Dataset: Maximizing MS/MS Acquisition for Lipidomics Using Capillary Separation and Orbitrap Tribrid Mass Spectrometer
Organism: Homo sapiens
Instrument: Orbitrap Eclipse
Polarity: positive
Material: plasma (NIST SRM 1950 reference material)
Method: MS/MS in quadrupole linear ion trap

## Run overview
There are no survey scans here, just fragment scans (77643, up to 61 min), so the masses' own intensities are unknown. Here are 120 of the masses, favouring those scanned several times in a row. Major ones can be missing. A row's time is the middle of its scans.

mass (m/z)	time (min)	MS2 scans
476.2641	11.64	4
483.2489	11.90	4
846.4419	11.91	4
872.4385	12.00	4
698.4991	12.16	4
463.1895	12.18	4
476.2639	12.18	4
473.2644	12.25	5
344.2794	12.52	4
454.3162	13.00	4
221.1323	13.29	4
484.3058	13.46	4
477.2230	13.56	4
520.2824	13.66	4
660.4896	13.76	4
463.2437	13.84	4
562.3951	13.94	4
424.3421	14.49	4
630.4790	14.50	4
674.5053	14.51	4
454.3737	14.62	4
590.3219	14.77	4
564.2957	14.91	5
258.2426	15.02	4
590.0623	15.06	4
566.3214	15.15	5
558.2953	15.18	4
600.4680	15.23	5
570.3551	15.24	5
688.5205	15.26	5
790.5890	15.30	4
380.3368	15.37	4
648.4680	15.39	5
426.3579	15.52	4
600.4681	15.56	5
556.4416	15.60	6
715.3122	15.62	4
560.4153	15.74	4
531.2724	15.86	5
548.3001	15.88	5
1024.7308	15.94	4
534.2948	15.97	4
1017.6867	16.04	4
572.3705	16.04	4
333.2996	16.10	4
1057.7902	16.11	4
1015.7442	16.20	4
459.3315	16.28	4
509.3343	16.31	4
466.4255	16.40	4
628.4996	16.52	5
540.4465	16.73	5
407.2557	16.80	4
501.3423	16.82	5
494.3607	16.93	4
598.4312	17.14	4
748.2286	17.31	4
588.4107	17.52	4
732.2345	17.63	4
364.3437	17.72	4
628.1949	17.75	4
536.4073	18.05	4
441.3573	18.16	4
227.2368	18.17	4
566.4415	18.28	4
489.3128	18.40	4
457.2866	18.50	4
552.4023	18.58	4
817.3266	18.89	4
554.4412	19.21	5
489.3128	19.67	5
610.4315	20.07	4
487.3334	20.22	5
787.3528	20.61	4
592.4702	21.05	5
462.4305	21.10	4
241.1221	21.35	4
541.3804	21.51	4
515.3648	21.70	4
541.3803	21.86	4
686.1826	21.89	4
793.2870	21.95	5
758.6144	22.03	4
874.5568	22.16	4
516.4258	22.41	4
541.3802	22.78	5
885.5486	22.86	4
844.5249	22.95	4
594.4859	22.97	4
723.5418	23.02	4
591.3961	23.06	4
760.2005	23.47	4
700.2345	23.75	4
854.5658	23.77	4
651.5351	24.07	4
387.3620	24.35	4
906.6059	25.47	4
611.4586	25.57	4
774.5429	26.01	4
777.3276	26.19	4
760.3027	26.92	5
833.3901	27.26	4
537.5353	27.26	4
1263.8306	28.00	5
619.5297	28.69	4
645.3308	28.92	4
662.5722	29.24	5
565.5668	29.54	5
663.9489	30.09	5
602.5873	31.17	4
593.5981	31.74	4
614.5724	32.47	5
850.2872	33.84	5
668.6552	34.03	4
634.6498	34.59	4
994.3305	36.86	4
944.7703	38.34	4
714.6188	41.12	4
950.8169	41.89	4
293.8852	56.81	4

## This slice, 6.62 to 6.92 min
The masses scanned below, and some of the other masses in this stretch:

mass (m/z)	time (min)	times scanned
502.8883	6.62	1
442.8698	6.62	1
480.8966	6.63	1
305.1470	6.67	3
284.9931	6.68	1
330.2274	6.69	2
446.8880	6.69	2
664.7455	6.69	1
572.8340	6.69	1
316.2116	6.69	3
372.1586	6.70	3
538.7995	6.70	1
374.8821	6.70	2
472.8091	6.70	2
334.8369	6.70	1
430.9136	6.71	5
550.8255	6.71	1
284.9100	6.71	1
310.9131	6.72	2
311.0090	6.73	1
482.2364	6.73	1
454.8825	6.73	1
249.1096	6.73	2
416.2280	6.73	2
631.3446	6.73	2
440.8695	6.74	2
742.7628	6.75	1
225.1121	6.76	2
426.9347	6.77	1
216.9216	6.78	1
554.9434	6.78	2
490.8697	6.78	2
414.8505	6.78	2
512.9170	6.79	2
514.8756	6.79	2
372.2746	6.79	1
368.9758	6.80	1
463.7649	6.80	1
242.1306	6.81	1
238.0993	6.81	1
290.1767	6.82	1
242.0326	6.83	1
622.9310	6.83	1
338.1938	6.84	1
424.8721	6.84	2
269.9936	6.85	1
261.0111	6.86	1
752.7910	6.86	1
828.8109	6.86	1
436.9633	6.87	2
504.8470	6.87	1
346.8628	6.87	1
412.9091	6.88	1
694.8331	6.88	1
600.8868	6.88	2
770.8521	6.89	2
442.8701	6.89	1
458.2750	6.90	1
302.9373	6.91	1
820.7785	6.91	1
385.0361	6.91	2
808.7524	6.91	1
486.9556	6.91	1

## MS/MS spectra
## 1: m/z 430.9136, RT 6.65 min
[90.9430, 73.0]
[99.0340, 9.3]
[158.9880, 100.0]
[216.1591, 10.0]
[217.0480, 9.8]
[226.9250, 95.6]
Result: Likely salt cluster ion. A better scan would help confirm this. Estimated probability 0.83.

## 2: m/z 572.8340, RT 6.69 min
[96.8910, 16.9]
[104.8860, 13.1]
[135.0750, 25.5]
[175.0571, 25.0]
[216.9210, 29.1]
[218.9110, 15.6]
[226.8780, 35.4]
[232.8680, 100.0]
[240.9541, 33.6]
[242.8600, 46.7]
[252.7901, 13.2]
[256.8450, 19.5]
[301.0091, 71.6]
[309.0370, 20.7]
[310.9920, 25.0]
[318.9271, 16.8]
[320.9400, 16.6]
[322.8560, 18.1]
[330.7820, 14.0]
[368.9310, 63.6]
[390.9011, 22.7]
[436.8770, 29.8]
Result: Likely inorganic or metal-containing ion. Estimated probability 0.65.

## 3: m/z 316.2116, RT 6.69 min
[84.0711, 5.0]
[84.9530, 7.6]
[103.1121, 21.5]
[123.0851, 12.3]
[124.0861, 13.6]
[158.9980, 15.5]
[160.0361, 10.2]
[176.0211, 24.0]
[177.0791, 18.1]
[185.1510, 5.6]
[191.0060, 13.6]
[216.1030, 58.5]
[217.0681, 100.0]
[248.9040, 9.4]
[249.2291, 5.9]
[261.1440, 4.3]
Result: Ion formula C16H30NO5+; adduct and structure open. A better scan would help confirm this. Some main peaks are unassigned, so the spectrum may be mixed.

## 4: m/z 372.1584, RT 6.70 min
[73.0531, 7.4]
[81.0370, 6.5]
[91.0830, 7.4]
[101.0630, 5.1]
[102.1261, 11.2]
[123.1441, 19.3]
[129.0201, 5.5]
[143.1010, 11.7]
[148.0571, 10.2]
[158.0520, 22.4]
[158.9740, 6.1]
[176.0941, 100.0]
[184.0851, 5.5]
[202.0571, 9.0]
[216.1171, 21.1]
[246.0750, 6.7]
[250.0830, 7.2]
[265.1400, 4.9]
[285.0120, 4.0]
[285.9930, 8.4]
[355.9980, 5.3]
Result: Likely Trazodone, O=c1n(CCCN2CCN(c3cccc(Cl)c3)CC2)nc2ccccn12 (C19H22ClN5O, [M+H]+). A better scan would help confirm this. Estimated probability 0.86.
Peaks:
- 176.0941 = C7H15ClN3+
Structure candidates for C19H22ClN5O [M+H]+, most likely first:
- Trazodone, O=c1n(CCCN2CCN(c3cccc(Cl)c3)CC2)nc2ccccn12 86%
- none of these 14%

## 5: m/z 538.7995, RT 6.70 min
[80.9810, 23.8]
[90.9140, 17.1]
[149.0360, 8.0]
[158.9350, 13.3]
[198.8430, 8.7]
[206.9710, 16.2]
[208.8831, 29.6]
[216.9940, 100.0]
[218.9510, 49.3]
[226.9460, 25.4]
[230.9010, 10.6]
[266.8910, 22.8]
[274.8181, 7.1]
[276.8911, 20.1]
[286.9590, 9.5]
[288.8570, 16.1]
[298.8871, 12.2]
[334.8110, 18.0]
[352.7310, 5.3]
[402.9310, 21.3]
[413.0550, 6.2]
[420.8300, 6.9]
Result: Likely inorganic or metal-containing ion. Estimated probability 0.65.

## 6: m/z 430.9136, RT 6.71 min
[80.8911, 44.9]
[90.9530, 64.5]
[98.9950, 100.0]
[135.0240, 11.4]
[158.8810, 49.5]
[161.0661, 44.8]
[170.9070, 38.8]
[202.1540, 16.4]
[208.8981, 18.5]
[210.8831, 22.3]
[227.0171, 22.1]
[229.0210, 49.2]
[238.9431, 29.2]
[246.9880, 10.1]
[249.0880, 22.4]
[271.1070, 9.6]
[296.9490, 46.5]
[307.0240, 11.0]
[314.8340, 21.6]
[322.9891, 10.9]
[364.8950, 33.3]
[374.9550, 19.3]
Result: Likely salt cluster ion. A better scan would help confirm this. Estimated probability 0.83.

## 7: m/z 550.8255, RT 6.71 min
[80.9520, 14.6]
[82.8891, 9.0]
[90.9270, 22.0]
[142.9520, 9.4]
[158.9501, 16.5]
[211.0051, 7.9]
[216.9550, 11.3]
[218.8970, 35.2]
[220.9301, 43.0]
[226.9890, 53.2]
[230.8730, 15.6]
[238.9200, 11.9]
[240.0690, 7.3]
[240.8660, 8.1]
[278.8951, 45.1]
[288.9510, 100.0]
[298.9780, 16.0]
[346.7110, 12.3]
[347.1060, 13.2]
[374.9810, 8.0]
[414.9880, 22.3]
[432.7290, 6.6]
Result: Likely inorganic or metal-containing ion. Estimated probability 0.65.

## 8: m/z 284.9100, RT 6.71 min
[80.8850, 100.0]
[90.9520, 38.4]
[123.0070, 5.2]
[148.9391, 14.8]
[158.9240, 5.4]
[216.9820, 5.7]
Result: Likely inorganic or metal-containing ion. Estimated probability 0.65.

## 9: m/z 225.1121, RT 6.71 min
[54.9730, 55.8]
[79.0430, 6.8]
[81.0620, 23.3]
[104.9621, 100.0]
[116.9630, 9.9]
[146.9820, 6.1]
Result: Ion formula C12H17O4+; adduct and structure open. A better scan would help confirm this. Some main peaks are unassigned, so the spectrum may be mixed.

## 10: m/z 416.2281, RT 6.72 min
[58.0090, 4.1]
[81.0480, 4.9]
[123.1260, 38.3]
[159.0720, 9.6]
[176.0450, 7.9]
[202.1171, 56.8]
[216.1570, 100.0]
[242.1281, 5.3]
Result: Ion formula C20H34NO8+; adduct and structure open. A better scan would help confirm this. Some main peaks are unassigned, so the spectrum may be mixed.

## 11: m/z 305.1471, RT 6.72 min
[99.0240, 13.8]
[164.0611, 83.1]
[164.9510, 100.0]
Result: Ion formula C14H22N2NaO4+; adduct and structure open. A better scan would help confirm this. Some main peaks are unassigned, so the spectrum may be mixed.

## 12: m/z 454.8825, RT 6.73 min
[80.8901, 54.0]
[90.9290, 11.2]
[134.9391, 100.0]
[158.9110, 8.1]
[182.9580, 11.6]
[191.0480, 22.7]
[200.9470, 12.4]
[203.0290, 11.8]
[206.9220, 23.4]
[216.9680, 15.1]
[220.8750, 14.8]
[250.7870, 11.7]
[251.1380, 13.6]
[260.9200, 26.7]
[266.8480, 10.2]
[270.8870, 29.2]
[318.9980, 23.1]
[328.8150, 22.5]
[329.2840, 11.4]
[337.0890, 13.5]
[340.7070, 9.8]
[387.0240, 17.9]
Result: Likely inorganic or metal-containing ion. Estimated probability 0.65.

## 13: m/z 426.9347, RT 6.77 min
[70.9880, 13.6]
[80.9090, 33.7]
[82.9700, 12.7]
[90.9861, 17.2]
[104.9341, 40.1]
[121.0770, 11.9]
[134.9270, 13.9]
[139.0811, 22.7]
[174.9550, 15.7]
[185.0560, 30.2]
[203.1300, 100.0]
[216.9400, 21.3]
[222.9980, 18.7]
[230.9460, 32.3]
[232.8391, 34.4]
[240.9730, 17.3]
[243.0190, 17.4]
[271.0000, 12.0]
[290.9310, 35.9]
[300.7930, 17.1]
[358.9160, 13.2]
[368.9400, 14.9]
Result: Likely inorganic or metal-containing ion. Estimated probability 0.65.

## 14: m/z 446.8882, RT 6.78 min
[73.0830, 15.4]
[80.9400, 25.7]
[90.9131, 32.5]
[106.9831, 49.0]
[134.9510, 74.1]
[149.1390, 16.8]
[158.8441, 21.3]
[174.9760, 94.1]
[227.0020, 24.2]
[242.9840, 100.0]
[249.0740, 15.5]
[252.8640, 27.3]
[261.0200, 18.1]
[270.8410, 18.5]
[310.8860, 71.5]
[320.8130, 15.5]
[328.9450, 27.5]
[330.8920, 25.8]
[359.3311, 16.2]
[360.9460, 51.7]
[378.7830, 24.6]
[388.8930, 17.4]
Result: Likely inorganic or metal-containing ion. Estimated probability 0.65.

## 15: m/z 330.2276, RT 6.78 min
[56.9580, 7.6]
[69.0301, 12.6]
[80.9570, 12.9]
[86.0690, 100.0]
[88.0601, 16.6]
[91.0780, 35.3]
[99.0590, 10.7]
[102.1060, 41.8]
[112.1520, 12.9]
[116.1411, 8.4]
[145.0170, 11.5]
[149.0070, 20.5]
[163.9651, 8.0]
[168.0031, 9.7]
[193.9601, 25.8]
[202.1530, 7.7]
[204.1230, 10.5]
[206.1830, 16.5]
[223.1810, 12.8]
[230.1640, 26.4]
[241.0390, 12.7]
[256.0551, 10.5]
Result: Best ion formula, uncertain: C17H32NO5+. Some main peaks are unassigned, so the spectrum may be mixed.

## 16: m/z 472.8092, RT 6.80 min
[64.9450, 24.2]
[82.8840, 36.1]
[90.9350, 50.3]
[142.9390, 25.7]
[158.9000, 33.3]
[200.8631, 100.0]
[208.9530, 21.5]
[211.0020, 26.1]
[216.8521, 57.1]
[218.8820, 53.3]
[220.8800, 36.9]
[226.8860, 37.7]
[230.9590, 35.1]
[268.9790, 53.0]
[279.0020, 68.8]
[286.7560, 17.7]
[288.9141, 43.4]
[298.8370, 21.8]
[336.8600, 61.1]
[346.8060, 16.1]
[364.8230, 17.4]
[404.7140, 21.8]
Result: Likely inorganic or metal-containing ion. Estimated probability 0.65.

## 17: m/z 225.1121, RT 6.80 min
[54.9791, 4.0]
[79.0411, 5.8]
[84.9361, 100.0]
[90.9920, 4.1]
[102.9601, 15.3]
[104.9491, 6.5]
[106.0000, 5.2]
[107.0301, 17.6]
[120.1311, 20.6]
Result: Ion formula C12H17O4+; adduct and structure open. A better scan would help confirm this. Some main peaks are unassigned, so the spectrum may be mixed.

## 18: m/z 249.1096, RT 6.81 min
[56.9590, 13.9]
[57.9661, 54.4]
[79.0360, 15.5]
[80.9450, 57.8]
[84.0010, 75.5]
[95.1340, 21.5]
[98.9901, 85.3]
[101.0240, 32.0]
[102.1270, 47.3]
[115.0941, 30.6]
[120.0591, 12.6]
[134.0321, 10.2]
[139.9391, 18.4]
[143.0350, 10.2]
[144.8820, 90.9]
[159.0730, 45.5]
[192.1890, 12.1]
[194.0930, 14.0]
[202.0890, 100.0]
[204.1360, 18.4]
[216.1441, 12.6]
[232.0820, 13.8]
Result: Precursor loses NH3 to 232.0820. Formula: undetermined. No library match.

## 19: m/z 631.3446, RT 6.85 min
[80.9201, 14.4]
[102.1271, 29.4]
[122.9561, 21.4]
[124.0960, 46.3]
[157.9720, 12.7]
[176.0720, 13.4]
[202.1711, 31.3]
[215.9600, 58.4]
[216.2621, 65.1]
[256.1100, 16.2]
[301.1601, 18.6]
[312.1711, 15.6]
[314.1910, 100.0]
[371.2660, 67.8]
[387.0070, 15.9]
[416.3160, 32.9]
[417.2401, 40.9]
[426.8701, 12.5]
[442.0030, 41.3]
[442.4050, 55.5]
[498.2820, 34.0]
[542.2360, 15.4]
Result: Formula: undetermined. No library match.

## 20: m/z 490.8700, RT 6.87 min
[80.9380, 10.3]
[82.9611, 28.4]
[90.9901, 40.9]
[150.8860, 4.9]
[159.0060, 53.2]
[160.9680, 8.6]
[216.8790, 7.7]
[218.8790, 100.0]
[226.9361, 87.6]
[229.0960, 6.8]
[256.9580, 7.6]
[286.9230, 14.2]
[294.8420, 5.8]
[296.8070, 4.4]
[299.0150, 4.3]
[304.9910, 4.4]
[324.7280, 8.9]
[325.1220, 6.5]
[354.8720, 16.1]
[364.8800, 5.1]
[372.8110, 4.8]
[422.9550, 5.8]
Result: Likely inorganic or metal-containing ion. Estimated probability 0.65.

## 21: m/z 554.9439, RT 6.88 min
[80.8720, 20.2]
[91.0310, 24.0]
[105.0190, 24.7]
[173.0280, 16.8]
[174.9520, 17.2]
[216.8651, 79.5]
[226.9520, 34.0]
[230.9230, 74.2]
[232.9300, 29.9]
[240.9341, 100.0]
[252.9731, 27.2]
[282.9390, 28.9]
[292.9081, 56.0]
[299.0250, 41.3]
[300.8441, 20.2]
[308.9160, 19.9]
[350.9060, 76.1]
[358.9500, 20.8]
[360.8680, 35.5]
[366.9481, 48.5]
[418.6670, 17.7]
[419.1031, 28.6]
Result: Likely inorganic or metal-containing ion. Estimated probability 0.65.

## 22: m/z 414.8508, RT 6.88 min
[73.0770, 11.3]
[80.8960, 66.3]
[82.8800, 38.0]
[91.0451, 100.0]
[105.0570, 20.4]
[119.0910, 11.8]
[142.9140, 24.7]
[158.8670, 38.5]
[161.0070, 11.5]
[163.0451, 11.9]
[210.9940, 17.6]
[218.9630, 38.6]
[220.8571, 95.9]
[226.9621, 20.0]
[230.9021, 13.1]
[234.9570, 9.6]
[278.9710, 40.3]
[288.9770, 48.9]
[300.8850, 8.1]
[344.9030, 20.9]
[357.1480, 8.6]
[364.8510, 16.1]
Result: Likely inorganic or metal-containing ion. Estimated probability 0.65.

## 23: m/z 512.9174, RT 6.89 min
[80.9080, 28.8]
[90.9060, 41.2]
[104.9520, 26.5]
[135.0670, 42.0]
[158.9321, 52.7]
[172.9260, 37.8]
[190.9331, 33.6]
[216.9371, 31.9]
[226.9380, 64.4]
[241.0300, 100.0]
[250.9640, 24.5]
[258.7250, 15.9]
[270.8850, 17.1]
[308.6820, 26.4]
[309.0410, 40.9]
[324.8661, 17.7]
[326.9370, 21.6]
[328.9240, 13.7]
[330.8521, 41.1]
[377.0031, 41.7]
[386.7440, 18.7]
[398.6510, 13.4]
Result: Likely inorganic or metal-containing ion. Estimated probability 0.65.

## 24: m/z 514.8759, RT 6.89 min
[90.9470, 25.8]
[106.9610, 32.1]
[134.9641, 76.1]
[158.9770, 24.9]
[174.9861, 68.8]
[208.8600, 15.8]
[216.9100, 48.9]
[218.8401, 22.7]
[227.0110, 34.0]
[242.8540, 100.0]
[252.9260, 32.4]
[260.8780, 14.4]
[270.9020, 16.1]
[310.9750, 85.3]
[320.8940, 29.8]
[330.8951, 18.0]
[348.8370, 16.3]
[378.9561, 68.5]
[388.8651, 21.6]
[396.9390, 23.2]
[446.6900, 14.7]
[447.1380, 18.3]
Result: Likely inorganic or metal-containing ion. Estimated probability 0.65.

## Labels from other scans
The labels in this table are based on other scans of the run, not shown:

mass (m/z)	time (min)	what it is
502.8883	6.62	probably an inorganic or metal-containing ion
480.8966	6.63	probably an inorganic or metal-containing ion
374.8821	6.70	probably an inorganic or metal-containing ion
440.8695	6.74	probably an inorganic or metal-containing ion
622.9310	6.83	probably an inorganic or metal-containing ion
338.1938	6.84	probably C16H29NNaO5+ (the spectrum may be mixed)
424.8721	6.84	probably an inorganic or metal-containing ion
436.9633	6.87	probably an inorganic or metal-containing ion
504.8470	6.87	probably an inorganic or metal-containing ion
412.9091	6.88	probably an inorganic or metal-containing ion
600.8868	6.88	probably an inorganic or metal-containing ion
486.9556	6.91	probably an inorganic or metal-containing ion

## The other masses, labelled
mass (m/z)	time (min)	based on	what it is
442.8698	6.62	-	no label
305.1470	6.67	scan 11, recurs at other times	probably C14H22N2NaO4+ (the spectrum may be mixed) (perhaps background, or a peak's tail)
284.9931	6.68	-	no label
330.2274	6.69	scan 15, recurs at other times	tentatively C17H32NO5+ (the spectrum may be mixed) (perhaps background, or a peak's tail)
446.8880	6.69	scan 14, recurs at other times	probably an inorganic or metal-containing ion (perhaps background, or a peak's tail)
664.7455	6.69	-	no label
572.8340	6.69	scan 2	probably an inorganic or metal-containing ion
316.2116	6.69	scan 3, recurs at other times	probably C16H30NO5+ (the spectrum may be mixed) (perhaps background, or a peak's tail)
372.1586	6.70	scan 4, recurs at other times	likely Trazodone, C19H22ClN5O [M+H]+ (perhaps background, or a peak's tail)
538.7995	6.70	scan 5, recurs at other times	probably an inorganic or metal-containing ion (perhaps background, or a peak's tail)
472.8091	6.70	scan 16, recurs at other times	probably an inorganic or metal-containing ion (perhaps background, or a peak's tail)
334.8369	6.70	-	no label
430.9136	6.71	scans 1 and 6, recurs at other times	probably a salt cluster ion (perhaps background, or a peak's tail)
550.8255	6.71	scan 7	probably an inorganic or metal-containing ion
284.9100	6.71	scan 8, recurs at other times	probably an inorganic or metal-containing ion (perhaps background, or a peak's tail)
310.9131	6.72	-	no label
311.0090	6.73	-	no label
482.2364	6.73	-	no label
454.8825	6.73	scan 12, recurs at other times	probably an inorganic or metal-containing ion (perhaps background, or a peak's tail)
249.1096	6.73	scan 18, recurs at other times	no label (perhaps background, or a peak's tail)
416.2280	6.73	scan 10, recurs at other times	probably C20H34NO8+ (the spectrum may be mixed) (perhaps background, or a peak's tail)
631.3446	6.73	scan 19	no label
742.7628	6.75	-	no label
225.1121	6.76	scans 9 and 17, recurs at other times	probably C12H17O4+ (the spectrum may be mixed) (perhaps background, or a peak's tail)
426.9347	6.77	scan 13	probably an inorganic or metal-containing ion
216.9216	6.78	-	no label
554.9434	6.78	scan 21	probably an inorganic or metal-containing ion
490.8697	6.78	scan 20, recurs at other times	probably an inorganic or metal-containing ion (perhaps background, or a peak's tail)
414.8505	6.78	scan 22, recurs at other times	probably an inorganic or metal-containing ion (perhaps background, or a peak's tail)
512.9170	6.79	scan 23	probably an inorganic or metal-containing ion
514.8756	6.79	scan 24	probably an inorganic or metal-containing ion
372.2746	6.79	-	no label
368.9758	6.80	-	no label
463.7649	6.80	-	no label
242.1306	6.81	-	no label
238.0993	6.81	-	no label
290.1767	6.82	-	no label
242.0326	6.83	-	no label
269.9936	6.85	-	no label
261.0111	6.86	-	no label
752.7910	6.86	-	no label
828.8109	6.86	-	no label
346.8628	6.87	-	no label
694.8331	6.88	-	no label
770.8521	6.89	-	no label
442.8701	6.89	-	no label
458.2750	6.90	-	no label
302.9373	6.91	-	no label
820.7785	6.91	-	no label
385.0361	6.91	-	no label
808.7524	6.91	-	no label